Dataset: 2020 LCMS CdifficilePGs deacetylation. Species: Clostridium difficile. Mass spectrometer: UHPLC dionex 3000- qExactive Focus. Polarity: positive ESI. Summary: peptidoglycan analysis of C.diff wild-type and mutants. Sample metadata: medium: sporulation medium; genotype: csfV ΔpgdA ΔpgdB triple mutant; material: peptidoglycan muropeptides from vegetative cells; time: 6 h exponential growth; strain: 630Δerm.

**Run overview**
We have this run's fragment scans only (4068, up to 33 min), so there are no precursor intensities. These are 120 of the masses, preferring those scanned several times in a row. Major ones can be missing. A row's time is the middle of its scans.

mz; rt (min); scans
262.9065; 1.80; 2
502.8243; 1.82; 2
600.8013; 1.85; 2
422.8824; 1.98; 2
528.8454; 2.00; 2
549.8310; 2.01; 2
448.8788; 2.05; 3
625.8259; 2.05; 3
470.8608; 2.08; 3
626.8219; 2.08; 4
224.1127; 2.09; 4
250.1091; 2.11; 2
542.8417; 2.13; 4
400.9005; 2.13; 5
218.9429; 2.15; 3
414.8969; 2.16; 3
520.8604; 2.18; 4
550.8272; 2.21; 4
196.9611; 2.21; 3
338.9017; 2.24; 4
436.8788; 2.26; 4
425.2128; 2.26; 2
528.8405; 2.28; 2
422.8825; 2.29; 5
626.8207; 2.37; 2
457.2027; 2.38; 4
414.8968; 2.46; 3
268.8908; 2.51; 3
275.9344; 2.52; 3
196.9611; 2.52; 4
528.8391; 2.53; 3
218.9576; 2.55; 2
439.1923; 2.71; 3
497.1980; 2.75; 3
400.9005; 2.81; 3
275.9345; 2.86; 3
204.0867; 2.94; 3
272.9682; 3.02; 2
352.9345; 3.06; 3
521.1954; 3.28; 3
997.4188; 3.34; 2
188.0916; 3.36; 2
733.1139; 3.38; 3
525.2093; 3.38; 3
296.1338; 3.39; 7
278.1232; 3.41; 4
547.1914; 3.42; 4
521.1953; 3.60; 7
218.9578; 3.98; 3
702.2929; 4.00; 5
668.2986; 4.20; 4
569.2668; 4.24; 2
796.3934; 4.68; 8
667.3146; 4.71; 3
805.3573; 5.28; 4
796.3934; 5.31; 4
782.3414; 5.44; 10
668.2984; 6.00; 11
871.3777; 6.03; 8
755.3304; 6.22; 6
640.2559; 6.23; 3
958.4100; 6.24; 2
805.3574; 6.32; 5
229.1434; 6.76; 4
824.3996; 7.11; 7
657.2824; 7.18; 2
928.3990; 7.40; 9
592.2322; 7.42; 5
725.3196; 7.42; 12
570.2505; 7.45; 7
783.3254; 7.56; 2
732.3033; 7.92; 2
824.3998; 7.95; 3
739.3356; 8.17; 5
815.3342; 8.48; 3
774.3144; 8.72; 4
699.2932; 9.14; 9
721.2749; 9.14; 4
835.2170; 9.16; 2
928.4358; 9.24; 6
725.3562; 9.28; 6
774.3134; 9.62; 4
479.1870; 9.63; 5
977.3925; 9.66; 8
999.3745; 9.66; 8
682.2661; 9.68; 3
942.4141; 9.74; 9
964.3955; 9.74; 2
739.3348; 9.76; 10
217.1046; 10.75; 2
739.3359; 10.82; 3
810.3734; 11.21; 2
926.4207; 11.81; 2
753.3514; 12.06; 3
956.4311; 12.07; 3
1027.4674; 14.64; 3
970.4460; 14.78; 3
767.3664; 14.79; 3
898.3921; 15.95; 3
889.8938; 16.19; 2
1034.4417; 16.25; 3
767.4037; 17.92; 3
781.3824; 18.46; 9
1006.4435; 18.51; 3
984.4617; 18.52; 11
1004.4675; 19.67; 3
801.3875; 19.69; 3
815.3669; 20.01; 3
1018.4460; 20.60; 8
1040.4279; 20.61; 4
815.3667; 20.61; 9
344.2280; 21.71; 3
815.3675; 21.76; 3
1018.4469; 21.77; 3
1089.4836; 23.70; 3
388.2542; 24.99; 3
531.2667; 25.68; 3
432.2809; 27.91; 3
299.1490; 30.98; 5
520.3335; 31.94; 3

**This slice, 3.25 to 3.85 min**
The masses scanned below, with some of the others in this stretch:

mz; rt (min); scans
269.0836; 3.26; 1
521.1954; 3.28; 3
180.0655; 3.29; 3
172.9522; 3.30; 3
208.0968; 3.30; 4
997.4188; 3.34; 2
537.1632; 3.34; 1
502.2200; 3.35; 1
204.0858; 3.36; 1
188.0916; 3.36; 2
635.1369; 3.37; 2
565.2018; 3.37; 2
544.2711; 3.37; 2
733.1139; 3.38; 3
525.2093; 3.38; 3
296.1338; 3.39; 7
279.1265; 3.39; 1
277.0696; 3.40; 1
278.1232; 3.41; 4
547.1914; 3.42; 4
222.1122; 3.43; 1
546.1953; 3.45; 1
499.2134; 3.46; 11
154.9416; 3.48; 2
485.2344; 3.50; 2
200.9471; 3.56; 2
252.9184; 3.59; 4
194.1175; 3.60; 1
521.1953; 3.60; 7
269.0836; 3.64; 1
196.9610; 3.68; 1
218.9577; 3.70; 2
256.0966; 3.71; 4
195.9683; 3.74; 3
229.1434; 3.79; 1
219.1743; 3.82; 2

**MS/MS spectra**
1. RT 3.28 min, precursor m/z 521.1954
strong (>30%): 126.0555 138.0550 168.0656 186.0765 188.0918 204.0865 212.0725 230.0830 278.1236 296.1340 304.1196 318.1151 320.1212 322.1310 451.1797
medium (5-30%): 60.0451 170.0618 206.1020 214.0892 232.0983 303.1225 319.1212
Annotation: Low-mass fragments fit 168.0656 C8H10NO3+, 138.0550 C7H8NO2+, 126.0555 C6H8NO2+, 60.0451 C2H6NO+.

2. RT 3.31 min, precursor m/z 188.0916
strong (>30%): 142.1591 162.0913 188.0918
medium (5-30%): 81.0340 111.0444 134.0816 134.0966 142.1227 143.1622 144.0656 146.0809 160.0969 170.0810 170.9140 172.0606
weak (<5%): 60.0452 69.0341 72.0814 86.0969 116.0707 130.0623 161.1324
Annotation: Mass differences fit C2H2O to 146.0809. Low-mass fragments fit 172.0606 C7H10NO4+, 160.0969 C7H14NO3+, 146.0809 C6H12NO3+, 144.0656 C6H10NO3+, 134.0966 C9H12N+, 134.0816 C5H12NO3+, 116.0707 C5H10NO2+, 111.0444 C6H7O2+, 86.0969 C5H12N+, 81.0340 C5H5O+, 72.0814 C4H10N+, 69.0341 C4H5O+.

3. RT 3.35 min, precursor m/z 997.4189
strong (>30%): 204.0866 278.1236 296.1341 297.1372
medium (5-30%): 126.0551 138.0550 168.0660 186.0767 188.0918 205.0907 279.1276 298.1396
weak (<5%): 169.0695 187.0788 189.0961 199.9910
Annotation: Low-mass fragments fit 168.0660 C8H10NO3+, 138.0550 C7H8NO2+, 126.0551 C6H8NO2+.

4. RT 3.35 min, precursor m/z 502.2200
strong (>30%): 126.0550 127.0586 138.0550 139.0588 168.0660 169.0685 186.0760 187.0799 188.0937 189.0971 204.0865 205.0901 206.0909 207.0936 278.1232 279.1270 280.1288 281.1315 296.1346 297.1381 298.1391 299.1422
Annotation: Low-mass fragments fit 168.0660 C8H10NO3+, 138.0550 C7H8NO2+, 126.0550 C6H8NO2+.

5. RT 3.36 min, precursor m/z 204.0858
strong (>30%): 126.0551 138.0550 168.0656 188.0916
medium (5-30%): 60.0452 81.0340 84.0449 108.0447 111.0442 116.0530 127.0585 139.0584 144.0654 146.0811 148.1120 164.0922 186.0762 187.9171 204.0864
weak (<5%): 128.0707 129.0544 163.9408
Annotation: Low-mass fragments fit 146.0811 C6H12NO3+, 144.0654 C6H10NO3+, 138.0550 C7H8NO2+, 126.0551 C6H8NO2+, 111.0442 C6H7O2+, 84.0449 C4H6NO+, 81.0340 C5H5O+.

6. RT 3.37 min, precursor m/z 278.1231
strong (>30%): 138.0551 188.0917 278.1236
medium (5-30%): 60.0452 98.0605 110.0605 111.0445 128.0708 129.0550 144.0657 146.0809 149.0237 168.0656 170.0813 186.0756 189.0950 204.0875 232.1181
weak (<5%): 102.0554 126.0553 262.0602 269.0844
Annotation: Ion C11H20NO7+, likely [M+H]+ of C11H19NO7; structure open. Confidence 0.72.
Fragment ions:
- 60.0452 = C2H6NO+
- 98.0605 = C5H8NO+
- 102.0554 = C4H8NO2+
- 110.0605 = C6H8NO+
- 111.0445 = C6H7O2+
- 126.0553 = C6H8NO2+
- 128.0708 = C6H10NO2+
- 129.0550 = C6H9O3+
- 138.0551 = C7H8NO2+
- 144.0657 = C6H10NO3+
- 146.0809 = C6H12NO3+
- 149.0237 = C8H5O3+
- 168.0656 = C8H10NO3+
- 170.0813 = C8H12NO3+
- 186.0756 = C8H12NO4+ (loss of C3H8O3)
- 188.0917 = C8H14NO4+ (loss of C3H6O3)
- 204.0875 = C8H14NO5+ (loss of C3H6O2)
- 232.1181 = C10H18NO5+ (loss of CH2O2)
- 278.1236 = C11H20NO7+ (precursor)

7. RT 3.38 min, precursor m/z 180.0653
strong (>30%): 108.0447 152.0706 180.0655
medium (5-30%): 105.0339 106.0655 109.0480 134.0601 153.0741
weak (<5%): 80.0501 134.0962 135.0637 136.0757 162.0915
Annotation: Ion C9H10NO3+, likely [M+H]+ of C9H9NO3; structure open. Confidence 0.90.
Fragment ions:
- 105.0339 = C7H5O+ (loss of C2H5NO2)
- 106.0655 = C7H8N+ (loss of C2H2O3)
- 108.0447 = C6H6NO+ (loss of C3H4O2)
- 134.0601 = C8H8NO+ (loss of CH2O2)
- 152.0706 = C8H10NO2+ (loss of CO)
- 180.0655 = C9H10NO3+ (precursor)

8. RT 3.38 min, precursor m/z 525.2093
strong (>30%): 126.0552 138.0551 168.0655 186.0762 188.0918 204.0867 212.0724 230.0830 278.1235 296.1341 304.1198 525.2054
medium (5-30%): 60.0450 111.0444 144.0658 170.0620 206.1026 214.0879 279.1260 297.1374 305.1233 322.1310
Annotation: Low-mass fragments fit 168.0655 C8H10NO3+, 144.0658 C6H10NO3+, 138.0551 C7H8NO2+, 126.0552 C6H8NO2+, 111.0444 C6H7O2+, 60.0450 C2H6NO+.

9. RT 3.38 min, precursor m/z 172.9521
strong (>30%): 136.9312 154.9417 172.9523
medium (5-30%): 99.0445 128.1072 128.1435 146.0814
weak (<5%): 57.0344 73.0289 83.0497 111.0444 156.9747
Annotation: Unknown.

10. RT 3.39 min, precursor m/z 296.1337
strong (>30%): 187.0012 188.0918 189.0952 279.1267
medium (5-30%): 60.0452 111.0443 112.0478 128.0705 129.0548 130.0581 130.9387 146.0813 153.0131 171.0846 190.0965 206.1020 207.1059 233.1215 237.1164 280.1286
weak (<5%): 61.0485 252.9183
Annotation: Low-mass fragments fit 146.0813 C6H12NO3+, 129.0548 C6H9O3+, 128.0705 C6H10NO2+, 111.0443 C6H7O2+.

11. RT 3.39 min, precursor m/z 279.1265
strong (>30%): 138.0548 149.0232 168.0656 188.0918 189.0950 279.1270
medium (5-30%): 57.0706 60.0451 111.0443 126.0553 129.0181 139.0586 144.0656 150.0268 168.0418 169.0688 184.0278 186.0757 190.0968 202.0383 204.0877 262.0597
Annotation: Low-mass fragments fit 60.0451 C2H6NO+, 57.0706 C4H9+.

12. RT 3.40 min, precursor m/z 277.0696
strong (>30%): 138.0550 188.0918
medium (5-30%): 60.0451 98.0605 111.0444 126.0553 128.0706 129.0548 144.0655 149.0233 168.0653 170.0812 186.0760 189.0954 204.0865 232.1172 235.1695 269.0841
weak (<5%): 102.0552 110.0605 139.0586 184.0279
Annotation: Low-mass fragments fit 170.0812 C8H12NO3+, 144.0655 C6H10NO3+, 138.0550 C7H8NO2+, 129.0548 C6H9O3+, 128.0706 C6H10NO2+, 126.0553 C6H8NO2+, 111.0444 C6H7O2+, 98.0605 C5H8NO+, 60.0451 C2H6NO+.

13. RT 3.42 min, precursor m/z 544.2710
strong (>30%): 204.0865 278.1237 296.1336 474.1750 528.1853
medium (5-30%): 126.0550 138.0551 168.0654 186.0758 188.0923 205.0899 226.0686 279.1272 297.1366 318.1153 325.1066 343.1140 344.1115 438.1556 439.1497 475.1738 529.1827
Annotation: Low-mass fragments fit 168.0654 C8H10NO3+, 138.0551 C7H8NO2+, 126.0550 C6H8NO2+.

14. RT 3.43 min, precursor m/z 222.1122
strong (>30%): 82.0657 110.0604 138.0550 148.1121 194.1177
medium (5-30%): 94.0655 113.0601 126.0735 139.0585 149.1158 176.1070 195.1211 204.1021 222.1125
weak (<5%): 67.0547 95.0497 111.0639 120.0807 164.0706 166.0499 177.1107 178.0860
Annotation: Ion C12H16NO3+, likely [M+H]+ of C12H15NO3; structure open. Confidence 0.82.
Fragment ions:
- 82.0657 = C5H8N+
- 94.0655 = C6H8N+
- 95.0497 = C6H7O+
- 110.0604 = C6H8NO+
- 113.0601 = C6H9O2+
- 138.0550 = C7H8NO2+ (loss of C5H8O)
- 148.1121 = C10H14N+ (loss of C2H2O3)
- 166.0499 = C8H8NO3+ (loss of C4H8)
- 176.1070 = C11H14NO+ (loss of CH2O2)
- 194.1177 = C11H16NO2+ (loss of CO)
- 204.1021 = C12H14NO2+ (loss of H2O)
- 222.1125 = C12H16NO3+ (precursor)

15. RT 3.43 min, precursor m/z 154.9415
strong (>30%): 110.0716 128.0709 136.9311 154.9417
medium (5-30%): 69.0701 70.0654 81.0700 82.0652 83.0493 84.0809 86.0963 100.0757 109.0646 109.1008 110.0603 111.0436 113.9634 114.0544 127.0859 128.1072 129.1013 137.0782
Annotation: No confident match or formula.

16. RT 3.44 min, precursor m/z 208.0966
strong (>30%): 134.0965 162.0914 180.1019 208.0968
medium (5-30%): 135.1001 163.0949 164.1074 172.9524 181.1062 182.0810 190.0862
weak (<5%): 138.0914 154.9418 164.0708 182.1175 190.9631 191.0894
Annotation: Ion C11H14NO3+, likely [M+H]+ of C11H13NO3; structure open. Confidence 0.77.
Fragment ions:
- 134.0965 = C9H12N+ (loss of C2H2O3)
- 162.0914 = C10H12NO+ (loss of CH2O2)
- 164.1074 = C10H14NO+ (loss of CO2)
- 180.1019 = C10H14NO2+ (loss of CO)
- 182.0810 = C9H12NO3+ (loss of C2H2)
- 190.0862 = C11H12NO2+ (loss of H2O)
- 208.0968 = C11H14NO3+ (precursor)

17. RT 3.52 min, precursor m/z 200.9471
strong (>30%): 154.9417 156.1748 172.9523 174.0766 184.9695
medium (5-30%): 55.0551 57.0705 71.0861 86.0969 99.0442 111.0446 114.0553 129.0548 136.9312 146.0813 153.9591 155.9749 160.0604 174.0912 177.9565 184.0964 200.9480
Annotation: No confident match or formula.

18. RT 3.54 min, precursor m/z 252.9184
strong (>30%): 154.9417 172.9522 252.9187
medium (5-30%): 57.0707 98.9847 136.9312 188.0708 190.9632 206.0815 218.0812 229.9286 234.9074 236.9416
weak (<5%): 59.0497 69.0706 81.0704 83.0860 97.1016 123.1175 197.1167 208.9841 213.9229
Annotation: No confident match or formula.

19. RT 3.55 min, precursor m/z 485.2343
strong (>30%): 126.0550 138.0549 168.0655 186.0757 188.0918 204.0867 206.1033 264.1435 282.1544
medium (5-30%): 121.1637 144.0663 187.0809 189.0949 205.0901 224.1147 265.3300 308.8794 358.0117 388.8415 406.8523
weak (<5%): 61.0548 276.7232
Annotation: Low-mass fragments fit 168.0655 C8H10NO3+, 144.0663 C6H10NO3+, 138.0549 C7H8NO2+, 126.0550 C6H8NO2+. Tentative formulas, best first: C23H37N2O7S+, score 0.13.

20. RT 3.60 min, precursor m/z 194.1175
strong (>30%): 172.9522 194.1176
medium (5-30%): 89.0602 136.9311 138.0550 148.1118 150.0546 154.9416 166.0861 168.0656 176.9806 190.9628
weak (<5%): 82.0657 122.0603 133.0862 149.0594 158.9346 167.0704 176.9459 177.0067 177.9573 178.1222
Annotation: Ion C11H16NO2+, likely [M+H]+ of C11H15NO2; structure open.

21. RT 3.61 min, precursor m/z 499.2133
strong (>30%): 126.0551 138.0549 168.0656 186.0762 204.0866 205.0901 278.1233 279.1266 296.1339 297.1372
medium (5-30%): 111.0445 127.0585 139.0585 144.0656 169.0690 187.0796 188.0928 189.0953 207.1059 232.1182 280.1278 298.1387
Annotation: Low-mass fragments fit 168.0656 C8H10NO3+, 144.0656 C6H10NO3+, 138.0549 C7H8NO2+, 126.0551 C6H8NO2+, 111.0445 C6H7O2+.

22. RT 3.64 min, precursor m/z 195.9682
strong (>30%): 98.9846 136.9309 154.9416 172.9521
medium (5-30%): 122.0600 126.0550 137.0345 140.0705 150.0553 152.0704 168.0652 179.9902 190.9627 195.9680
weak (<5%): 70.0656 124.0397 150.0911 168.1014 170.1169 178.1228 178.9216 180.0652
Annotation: Unassigned.

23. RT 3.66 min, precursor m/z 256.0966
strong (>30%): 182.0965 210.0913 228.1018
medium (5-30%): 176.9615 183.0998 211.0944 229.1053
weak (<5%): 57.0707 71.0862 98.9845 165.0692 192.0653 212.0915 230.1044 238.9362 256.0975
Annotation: Ion formula probably C15H14NO3+. Confidence 0.77.
Fragment ions:
- 182.0965 = C13H12N+ (loss of C2H2O3)
- 210.0913 = C14H12NO+ (loss of CH2O2)
- 228.1018 = C14H14NO2+ (loss of CO)
- 256.0975 = C15H14NO3+ (precursor)

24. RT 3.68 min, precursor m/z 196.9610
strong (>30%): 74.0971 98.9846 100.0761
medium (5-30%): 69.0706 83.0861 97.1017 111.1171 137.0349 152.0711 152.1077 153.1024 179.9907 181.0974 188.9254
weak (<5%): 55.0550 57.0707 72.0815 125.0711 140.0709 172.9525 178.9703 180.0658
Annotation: Possibly a dimer of the ion at 98.9846.

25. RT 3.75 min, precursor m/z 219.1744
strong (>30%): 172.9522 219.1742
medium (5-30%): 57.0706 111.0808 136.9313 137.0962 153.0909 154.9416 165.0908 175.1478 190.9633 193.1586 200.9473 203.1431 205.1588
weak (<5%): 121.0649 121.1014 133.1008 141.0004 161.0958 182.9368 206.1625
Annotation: Composition C15H23O+; not identified further.

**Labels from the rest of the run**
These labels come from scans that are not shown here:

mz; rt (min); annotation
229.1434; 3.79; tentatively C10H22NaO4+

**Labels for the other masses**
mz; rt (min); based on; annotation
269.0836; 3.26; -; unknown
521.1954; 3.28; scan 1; unknown
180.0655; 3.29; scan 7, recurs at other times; probably C9H9NO3 [M+H]+ (perhaps background, or a peak's tail)
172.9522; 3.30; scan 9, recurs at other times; unknown (perhaps background, or a peak's tail)
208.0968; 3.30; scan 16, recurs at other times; probably C11H13NO3 [M+H]+ (perhaps background, or a peak's tail)
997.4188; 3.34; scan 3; unknown
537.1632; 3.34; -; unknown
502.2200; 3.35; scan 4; unknown
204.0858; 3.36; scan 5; unknown
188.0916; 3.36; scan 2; unknown
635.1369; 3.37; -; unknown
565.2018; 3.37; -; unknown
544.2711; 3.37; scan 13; unknown
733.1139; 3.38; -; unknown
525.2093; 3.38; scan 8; unknown
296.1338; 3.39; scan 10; unknown
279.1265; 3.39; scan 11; unknown
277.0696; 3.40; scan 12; unknown
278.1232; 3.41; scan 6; probably C11H19NO7 [M+H]+
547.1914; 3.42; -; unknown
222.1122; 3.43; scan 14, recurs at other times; probably C12H15NO3 [M+H]+ (perhaps background, or a peak's tail)
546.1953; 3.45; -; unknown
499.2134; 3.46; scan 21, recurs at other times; unknown (perhaps background, or a peak's tail)
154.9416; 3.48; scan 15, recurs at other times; unknown (perhaps background, or a peak's tail)
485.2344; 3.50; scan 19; unknown
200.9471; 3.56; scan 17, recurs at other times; unknown (perhaps background, or a peak's tail)
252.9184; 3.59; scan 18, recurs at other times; unknown (perhaps background, or a peak's tail)
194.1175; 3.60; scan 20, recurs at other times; probably C11H15NO2 [M+H]+ (perhaps background, or a peak's tail)
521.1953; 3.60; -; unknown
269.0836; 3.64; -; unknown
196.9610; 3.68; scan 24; unknown
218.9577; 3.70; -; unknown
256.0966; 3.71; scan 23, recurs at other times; tentatively C15H14NO3+ (perhaps background, or a peak's tail)
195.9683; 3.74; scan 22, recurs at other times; unknown (perhaps background, or a peak's tail)
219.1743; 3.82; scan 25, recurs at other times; probably C15H23O+ (perhaps background, or a peak's tail)